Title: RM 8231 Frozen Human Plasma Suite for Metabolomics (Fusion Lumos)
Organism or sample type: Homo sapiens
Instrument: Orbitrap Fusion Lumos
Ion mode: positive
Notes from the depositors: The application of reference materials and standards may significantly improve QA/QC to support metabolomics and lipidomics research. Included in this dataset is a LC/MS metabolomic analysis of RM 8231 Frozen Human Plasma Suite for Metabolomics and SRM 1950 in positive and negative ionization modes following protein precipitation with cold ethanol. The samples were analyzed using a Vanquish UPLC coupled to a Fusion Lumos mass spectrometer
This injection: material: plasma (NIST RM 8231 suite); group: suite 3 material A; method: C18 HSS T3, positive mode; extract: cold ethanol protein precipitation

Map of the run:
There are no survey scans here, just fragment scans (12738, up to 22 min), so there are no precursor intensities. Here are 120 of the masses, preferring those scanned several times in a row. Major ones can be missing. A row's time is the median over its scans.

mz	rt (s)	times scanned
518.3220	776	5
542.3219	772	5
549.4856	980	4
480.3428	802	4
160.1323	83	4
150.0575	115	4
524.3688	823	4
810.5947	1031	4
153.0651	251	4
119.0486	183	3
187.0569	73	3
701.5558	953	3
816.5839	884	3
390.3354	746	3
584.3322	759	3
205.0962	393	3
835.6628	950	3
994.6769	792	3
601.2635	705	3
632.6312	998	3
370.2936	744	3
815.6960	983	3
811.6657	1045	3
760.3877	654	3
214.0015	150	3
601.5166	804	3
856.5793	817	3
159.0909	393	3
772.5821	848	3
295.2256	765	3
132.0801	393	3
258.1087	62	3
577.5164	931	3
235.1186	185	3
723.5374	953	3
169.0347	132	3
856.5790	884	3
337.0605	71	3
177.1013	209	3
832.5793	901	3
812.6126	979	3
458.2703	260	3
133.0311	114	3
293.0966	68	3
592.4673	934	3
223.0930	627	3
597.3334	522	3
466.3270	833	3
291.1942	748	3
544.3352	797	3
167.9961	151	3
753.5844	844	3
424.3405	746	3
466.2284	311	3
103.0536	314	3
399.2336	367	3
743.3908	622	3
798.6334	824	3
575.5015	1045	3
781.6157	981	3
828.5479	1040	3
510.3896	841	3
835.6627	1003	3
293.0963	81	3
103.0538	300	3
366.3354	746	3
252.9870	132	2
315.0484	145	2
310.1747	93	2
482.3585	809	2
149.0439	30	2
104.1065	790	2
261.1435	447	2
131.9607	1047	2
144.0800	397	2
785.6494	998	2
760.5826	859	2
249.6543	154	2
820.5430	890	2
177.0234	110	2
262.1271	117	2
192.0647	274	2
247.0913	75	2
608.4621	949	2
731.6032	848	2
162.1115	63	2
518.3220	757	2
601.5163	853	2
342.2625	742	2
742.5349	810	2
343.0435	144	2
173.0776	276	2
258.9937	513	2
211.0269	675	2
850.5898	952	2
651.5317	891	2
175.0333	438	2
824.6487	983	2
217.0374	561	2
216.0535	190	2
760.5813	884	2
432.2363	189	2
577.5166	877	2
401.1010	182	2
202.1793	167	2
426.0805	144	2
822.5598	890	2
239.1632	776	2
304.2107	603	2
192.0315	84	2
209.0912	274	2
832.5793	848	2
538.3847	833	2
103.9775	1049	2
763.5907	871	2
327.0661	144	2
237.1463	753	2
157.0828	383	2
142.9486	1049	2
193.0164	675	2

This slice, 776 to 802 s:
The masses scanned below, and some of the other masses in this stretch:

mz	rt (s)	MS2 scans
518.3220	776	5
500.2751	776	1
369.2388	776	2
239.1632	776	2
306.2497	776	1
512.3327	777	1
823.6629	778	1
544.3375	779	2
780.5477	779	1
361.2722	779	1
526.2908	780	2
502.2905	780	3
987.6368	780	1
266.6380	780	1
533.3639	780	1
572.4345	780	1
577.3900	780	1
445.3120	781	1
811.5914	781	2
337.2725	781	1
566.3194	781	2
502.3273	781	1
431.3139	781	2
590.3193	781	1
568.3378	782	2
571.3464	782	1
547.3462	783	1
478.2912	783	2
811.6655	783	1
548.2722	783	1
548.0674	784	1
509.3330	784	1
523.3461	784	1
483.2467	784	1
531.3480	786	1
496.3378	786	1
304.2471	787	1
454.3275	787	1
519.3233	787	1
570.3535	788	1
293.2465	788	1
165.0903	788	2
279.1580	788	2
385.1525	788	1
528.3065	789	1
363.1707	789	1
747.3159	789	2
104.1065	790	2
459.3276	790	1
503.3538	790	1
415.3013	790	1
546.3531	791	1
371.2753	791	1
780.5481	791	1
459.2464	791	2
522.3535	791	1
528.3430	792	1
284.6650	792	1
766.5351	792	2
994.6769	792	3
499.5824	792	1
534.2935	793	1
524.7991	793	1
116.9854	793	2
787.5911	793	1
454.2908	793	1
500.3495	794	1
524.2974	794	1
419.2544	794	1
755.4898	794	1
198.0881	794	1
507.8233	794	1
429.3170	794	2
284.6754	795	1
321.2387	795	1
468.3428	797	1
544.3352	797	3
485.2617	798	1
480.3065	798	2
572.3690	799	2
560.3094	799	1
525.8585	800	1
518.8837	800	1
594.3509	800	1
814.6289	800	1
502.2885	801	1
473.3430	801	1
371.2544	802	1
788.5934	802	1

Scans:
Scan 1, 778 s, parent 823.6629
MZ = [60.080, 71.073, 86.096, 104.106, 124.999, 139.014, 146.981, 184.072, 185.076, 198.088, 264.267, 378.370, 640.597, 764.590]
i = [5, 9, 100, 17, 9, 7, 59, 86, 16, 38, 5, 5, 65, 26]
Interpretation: Tentative composition C46H93N2NaO6P+. Confidence 0.58.

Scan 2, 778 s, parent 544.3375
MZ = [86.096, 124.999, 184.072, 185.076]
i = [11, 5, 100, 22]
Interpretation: Tentatively the lipid LPC 20:4 (C28H50NO7P, [M+H]+). Confidence 0.53.

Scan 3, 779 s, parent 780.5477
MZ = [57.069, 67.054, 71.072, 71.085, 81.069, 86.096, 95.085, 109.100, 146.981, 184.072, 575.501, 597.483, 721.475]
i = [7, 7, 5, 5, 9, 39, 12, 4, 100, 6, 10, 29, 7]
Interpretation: C42H80NNaO8P+; most likely C42H80NO8P as [M+Na]+. No structure assigned. Confidence 0.90. Class: Glycerophospholipids.

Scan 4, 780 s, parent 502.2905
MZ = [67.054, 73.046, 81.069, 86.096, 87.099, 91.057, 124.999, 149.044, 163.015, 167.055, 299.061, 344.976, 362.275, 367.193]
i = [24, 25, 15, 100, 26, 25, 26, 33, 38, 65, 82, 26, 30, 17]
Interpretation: Tentative composition C23H46NNaO7P+. This scan alone may not settle the call.

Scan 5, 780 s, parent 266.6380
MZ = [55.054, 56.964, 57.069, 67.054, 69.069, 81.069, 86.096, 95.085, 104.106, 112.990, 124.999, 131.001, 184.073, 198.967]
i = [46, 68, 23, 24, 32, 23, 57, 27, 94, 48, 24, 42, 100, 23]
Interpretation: Low-mass fragments fit 57.069 C4H9+, 55.054 C4H7+.

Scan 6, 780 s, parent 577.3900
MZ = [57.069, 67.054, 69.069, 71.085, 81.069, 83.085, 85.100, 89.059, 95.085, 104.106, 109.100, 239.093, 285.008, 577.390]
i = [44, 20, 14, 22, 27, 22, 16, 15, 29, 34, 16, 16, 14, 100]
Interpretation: Low-mass fragments fit 104.106 C5H14NO+, 95.085 C7H11+, 81.069 C6H9+, 71.085 C5H11+, 57.069 C4H9+. Possible markers: 104.106 (choline).

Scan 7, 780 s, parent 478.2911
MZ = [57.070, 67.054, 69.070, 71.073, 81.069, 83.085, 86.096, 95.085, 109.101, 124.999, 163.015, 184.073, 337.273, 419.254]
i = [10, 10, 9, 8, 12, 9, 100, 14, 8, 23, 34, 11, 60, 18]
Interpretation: Tentative composition C23H45NO7P+. Confidence 0.77. Class: Glycerophospholipids.

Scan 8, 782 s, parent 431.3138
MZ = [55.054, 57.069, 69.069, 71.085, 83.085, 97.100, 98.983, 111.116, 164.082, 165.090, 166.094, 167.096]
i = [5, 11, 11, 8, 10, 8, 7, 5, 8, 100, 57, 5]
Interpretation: Low-mass fragments fit 165.090 C10H13O2+, 97.100 C7H13+, 83.085 C6H11+, 69.069 C5H9+, 57.069 C4H9+.

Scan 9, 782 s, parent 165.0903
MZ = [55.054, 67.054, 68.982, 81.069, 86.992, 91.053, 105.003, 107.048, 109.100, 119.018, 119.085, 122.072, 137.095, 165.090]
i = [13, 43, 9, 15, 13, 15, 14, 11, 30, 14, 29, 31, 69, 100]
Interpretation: C10H13O2+; most likely C10H12O2 as [M+H]+. No structure assigned. Confidence 0.80.

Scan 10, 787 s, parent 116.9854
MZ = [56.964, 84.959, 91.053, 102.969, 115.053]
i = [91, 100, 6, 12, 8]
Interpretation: Likely inorganic or metal-containing ion. Confidence 0.80.

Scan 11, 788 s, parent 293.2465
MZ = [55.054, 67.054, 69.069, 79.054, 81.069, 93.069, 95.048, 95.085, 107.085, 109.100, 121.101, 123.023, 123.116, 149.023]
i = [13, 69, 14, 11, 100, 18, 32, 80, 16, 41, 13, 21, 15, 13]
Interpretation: Tentatively the lipid FA 18:3 methyl ester (C19H32O2, [M+H]+). Confidence 0.81.

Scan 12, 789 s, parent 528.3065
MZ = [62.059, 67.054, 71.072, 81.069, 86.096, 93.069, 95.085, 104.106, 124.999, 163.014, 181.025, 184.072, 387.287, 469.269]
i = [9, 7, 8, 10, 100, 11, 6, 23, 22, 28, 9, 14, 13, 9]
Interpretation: Tentative composition C27H47NO7P+. Confidence 0.88. Class: Glycerophospholipids. This scan alone may not settle the call.

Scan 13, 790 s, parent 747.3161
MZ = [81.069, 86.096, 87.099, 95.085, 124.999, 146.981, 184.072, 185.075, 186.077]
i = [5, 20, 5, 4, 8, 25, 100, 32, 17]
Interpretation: Low-mass fragments fit 86.096 C5H12N+, 81.069 C6H9+.

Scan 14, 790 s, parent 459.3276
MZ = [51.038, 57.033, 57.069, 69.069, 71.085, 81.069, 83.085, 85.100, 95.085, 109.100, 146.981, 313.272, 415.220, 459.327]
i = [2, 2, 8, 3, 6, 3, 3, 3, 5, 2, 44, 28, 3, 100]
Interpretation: Low-mass fragments fit 95.085 C7H11+, 83.085 C6H11+, 71.085 C5H11+, 69.069 C5H9+, 57.069 C4H9+.

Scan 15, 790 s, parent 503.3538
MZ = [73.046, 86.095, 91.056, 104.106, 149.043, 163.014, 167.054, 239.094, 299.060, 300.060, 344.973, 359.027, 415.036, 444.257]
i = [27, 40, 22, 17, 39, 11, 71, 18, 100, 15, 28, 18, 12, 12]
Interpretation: Likely siloxane background ion. Confidence 0.95.

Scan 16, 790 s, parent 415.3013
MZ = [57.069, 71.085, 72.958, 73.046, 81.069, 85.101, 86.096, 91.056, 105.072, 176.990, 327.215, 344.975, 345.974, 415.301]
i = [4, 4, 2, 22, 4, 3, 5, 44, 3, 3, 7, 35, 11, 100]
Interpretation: Low-mass fragments fit 86.096 C5H12N+, 85.101 C6H13+, 81.069 C6H9+, 71.085 C5H11+, 57.069 C4H9+.

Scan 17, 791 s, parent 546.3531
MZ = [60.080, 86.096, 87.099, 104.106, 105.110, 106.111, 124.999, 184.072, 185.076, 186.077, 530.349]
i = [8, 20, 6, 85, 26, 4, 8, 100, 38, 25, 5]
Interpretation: LPC 20:3, C28H52NO7P, [M+H]+; lysophosphatidylcholine by its class-specific fragments.

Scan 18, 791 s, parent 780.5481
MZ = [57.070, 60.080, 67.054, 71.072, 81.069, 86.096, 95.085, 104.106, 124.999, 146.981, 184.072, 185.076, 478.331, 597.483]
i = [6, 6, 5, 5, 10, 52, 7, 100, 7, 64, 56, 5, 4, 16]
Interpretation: Tentatively the lipid PC 36:5 (C44H78NO8P, [M+H]+). Confidence 0.65.

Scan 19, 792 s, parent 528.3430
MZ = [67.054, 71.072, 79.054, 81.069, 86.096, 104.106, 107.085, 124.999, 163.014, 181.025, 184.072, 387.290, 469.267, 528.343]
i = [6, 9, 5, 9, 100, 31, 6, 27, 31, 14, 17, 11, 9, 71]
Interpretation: Comes out with scan 17, and together they fit one molecule, C28H52NO7P, as [M+H]+ there and [M+H-H2O]+ here. Going by this scan only: Low-mass fragments fit 107.085 C8H11+, 104.106 C5H14NO+, 86.096 C5H12N+, 81.069 C6H9+, 67.054 C5H7+. Possible markers: 104.106 (choline).

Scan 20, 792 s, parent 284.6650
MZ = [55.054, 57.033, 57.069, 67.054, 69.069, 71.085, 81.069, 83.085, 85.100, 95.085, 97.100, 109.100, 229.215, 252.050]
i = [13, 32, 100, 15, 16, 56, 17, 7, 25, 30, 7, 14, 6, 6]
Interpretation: Low-mass fragments fit 81.069 C6H9+, 71.085 C5H11+, 69.069 C5H9+, 57.069 C4H9+, 57.033 C3H5O+.

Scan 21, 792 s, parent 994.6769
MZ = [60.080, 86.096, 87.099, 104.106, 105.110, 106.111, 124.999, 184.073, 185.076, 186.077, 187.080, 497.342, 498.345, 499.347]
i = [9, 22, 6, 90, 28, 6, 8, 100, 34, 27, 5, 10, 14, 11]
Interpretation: Low-mass fragments fit 104.106 C5H14NO+, 86.096 C5H12N+, 60.080 C3H10N+. Possible markers: 104.106 (choline).

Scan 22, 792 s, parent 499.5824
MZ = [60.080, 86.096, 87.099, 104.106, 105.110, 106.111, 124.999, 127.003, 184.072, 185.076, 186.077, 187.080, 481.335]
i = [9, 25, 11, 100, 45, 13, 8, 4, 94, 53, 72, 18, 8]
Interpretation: Low-mass fragments fit 104.106 C5H14NO+, 86.096 C5H12N+, 60.080 C3H10N+. Possible markers: 104.106 (choline).

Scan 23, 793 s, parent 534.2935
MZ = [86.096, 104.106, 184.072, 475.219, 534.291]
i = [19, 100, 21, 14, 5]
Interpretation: Likely the lipid LPC 16:0 (C24H50NO7P, [M+K]+). Confidence 0.82.

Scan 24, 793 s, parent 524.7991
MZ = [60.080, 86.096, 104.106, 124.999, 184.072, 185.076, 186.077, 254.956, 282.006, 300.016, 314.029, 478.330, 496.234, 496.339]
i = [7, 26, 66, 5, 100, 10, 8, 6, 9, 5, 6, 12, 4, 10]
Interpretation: Low-mass fragments fit 104.106 C5H14NO+, 86.096 C5H12N+, 60.080 C3H10N+. Possible markers: 104.106 (choline).

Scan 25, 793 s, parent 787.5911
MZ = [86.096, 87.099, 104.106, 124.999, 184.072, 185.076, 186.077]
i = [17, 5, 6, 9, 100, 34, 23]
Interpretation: Low-mass fragments fit 104.106 C5H14NO+, 86.096 C5H12N+.

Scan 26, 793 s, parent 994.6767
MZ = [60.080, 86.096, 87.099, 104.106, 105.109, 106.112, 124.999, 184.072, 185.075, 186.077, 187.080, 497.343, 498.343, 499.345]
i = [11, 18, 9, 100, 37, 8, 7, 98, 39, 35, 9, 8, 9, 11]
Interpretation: Low-mass fragments fit 104.106 C5H14NO+, 86.096 C5H12N+, 60.080 C3H10N+. Possible markers: 104.106 (choline).

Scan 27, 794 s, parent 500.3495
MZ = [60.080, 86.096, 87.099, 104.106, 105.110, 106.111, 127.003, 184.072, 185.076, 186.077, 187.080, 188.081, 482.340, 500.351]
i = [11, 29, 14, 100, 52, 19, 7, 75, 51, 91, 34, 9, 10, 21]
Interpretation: Low-mass fragments fit 104.106 C5H14NO+, 86.096 C5H12N+, 60.080 C3H10N+. Possible markers: 104.106 (choline).

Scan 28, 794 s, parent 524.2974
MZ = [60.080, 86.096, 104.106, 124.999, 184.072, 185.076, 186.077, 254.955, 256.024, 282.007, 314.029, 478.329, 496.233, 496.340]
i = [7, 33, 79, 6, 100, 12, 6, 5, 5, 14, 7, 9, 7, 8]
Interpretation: Tentatively the lipid PC 16:1;O (C24H46NO9P, [M+H]+). Confidence 0.71.

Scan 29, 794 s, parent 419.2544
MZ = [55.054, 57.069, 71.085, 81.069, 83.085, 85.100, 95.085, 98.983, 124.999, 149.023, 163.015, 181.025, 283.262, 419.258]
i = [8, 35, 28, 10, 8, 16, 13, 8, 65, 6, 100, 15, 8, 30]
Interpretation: Candidate ion formulas, none certain: C21H40O6P+, score 0.54. If right, neutral C21H39O6P, [M+H]+. Low-mass fragments fit 95.085 C7H11+, 85.100 C6H13+, 81.069 C6H9+, 71.085 C5H11+, 57.069 C4H9+.

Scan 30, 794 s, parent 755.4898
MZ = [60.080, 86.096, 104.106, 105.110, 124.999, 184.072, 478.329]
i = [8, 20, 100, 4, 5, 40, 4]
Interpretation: Low-mass fragments fit 104.106 C5H14NO+, 86.096 C5H12N+, 60.080 C3H10N+. Possible markers: 104.106 (choline).

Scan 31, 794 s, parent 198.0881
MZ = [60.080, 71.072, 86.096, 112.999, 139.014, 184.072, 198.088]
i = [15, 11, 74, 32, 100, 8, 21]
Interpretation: Composition C6H17NO4P+; not identified further. Confidence 1.00.

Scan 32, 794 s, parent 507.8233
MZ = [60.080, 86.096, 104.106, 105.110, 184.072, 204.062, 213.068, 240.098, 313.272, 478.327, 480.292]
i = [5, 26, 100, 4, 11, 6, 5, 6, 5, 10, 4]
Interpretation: Low-mass fragments fit 104.106 C5H14NO+, 86.096 C5H12N+. Possible markers: 104.106 (choline).

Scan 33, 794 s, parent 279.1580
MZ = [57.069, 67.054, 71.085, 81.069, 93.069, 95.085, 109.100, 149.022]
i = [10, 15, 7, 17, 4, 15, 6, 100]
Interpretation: C16H23O4+; most likely C16H22O4 as [M+H]+. No structure assigned. Confidence 1.00.

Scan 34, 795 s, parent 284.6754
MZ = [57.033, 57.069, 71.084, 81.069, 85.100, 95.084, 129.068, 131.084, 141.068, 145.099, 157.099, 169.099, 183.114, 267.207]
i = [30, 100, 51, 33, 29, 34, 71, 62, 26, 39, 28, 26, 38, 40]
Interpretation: Low-mass fragments fit 71.084 C5H11+, 57.069 C4H9+, 57.033 C3H5O+.

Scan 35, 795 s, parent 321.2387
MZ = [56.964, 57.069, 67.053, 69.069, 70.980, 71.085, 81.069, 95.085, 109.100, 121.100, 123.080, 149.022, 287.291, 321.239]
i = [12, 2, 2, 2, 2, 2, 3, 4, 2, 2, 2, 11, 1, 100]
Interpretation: Tentative composition C20H33O3+.

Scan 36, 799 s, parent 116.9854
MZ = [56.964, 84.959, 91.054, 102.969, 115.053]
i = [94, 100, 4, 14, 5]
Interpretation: Likely inorganic or metal-containing ion. Confidence 0.80.

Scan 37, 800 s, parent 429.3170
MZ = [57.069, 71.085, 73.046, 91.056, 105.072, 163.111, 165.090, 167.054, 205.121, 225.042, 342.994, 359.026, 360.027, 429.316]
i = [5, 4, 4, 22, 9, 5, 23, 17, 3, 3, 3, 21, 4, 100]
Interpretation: Likely siloxane background ion. Confidence 0.95.

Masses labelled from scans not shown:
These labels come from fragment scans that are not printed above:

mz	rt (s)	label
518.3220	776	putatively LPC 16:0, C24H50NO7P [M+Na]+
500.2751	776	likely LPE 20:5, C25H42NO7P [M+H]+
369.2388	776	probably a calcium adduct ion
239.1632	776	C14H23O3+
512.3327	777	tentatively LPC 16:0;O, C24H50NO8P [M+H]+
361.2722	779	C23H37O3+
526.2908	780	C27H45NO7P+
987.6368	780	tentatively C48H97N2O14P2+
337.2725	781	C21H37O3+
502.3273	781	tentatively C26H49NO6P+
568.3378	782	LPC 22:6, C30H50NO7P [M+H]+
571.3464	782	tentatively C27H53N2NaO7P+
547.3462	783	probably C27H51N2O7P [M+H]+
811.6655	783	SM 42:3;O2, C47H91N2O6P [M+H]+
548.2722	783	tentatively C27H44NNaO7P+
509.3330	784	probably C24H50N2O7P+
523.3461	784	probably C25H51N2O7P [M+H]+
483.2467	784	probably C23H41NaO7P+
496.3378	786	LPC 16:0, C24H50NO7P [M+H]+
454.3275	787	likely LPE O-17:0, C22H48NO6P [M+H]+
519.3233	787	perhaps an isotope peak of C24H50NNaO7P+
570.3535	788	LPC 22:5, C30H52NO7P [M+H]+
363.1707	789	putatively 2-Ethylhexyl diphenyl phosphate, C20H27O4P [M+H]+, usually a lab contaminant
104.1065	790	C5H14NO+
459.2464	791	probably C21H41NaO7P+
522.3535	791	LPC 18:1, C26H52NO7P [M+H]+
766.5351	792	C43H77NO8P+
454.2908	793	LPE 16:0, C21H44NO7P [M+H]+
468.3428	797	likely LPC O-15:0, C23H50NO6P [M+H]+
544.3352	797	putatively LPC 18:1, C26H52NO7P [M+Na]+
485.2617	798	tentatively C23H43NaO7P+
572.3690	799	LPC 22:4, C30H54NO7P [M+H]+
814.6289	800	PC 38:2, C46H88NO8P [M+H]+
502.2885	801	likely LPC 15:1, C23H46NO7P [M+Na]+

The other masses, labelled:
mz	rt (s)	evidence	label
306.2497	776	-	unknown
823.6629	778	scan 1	tentatively C46H93N2NaO6P+
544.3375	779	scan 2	tentatively LPC 20:4, C28H50NO7P [M+H]+
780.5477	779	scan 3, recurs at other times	probably C42H80NO8P [M+Na]+ (perhaps background, or a peak's tail)
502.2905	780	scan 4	tentatively C23H46NNaO7P+
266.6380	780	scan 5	unknown
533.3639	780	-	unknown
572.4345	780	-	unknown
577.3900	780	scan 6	unknown
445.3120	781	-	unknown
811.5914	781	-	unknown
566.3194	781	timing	probably [M+Na]+ of the molecule that gives 544.3375 (tentatively LPC 20:4)
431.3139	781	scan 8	unknown
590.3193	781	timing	probably [M+Na]+ of the molecule that gives 568.3378 (LPC 22:6)
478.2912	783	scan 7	tentatively C23H45NO7P+
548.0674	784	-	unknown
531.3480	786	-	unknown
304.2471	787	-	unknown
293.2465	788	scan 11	tentatively FA 18:3 methyl ester, C19H32O2 [M+H]+
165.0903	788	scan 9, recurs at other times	probably C10H12O2 [M+H]+ (perhaps background, or a peak's tail)
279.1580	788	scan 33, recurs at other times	probably C16H22O4 [M+H]+ (perhaps background, or a peak's tail)
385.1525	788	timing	probably [M+Na]+ of the molecule that gives 363.1707 (putatively 2-Ethylhexyl diphenyl phosphate), usually a lab contaminant
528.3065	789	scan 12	tentatively C27H47NO7P+
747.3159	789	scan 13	unknown
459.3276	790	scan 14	unknown
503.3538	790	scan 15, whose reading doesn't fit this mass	unknown
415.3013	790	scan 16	unknown
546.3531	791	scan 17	LPC 20:3, C28H52NO7P [M+H]+
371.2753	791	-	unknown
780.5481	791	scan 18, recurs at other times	tentatively PC 36:5, C44H78NO8P [M+H]+ (perhaps background, or a peak's tail)
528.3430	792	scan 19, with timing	probably [M+H-H2O]+ of the molecule that gives 546.3531 (LPC 20:3)
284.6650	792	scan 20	unknown
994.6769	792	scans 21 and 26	unknown
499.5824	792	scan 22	unknown
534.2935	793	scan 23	likely LPC 16:0, C24H50NO7P [M+K]+
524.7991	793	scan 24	unknown
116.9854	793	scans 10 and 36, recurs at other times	probably an inorganic or metal-containing ion (perhaps background, or a peak's tail)
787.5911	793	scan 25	unknown
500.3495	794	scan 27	unknown
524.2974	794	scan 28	tentatively PC 16:1;O, C24H46NO9P [M+H]+
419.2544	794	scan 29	unknown
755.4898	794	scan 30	unknown
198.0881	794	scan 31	C6H17NO4P+
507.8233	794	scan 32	unknown
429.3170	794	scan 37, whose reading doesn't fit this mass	unknown
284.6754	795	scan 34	unknown
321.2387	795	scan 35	tentatively C20H33O3+
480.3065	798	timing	probably [M+H]+ of the molecule that gives 502.2885 (likely LPC 15:1)
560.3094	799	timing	probably [M+K]+ of the molecule that gives 544.3352 (putatively LPC 18:1)
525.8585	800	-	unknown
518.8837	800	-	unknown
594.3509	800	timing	probably [M+Na]+ of the molecule that gives 572.3690 (LPC 22:4)
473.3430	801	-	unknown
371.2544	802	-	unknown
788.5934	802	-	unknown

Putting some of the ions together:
- At 779 s, 2 masses probably come from one molecule, tentatively LPC 20:4 (C28H50NO7P): 544.3375 [M+H]+ and 566.3194 [M+Na]+.
- At 782 s, 2 masses probably come from one molecule, LPC 22:6 (C30H50NO7P): 568.3378 [M+H]+ and 590.3193 [M+Na]+.
- At 789 s, 2 masses probably come from one molecule, putatively 2-Ethylhexyl diphenyl phosphate (C20H27O4P), usually a lab contaminant: 363.1707 [M+H]+ and 385.1525 [M+Na]+.
- At 791 s, 2 masses probably come from one molecule, LPC 20:3 (C28H52NO7P): 546.3531 [M+H]+ and 528.3430 [M+H-H2O]+.
- At 797 s, 2 masses probably come from one molecule, putatively LPC 18:1 (C26H52NO7P): 544.3352 [M+Na]+ and 560.3094 [M+K]+.
- At 799 s, 2 masses probably come from one molecule, LPC 22:4 (C30H54NO7P): 572.3690 [M+H]+ and 594.3509 [M+Na]+.
- At 801 s, 2 masses probably come from one molecule, likely LPC 15:1 (C23H46NO7P): 502.2885 [M+Na]+ and 480.3065 [M+H]+.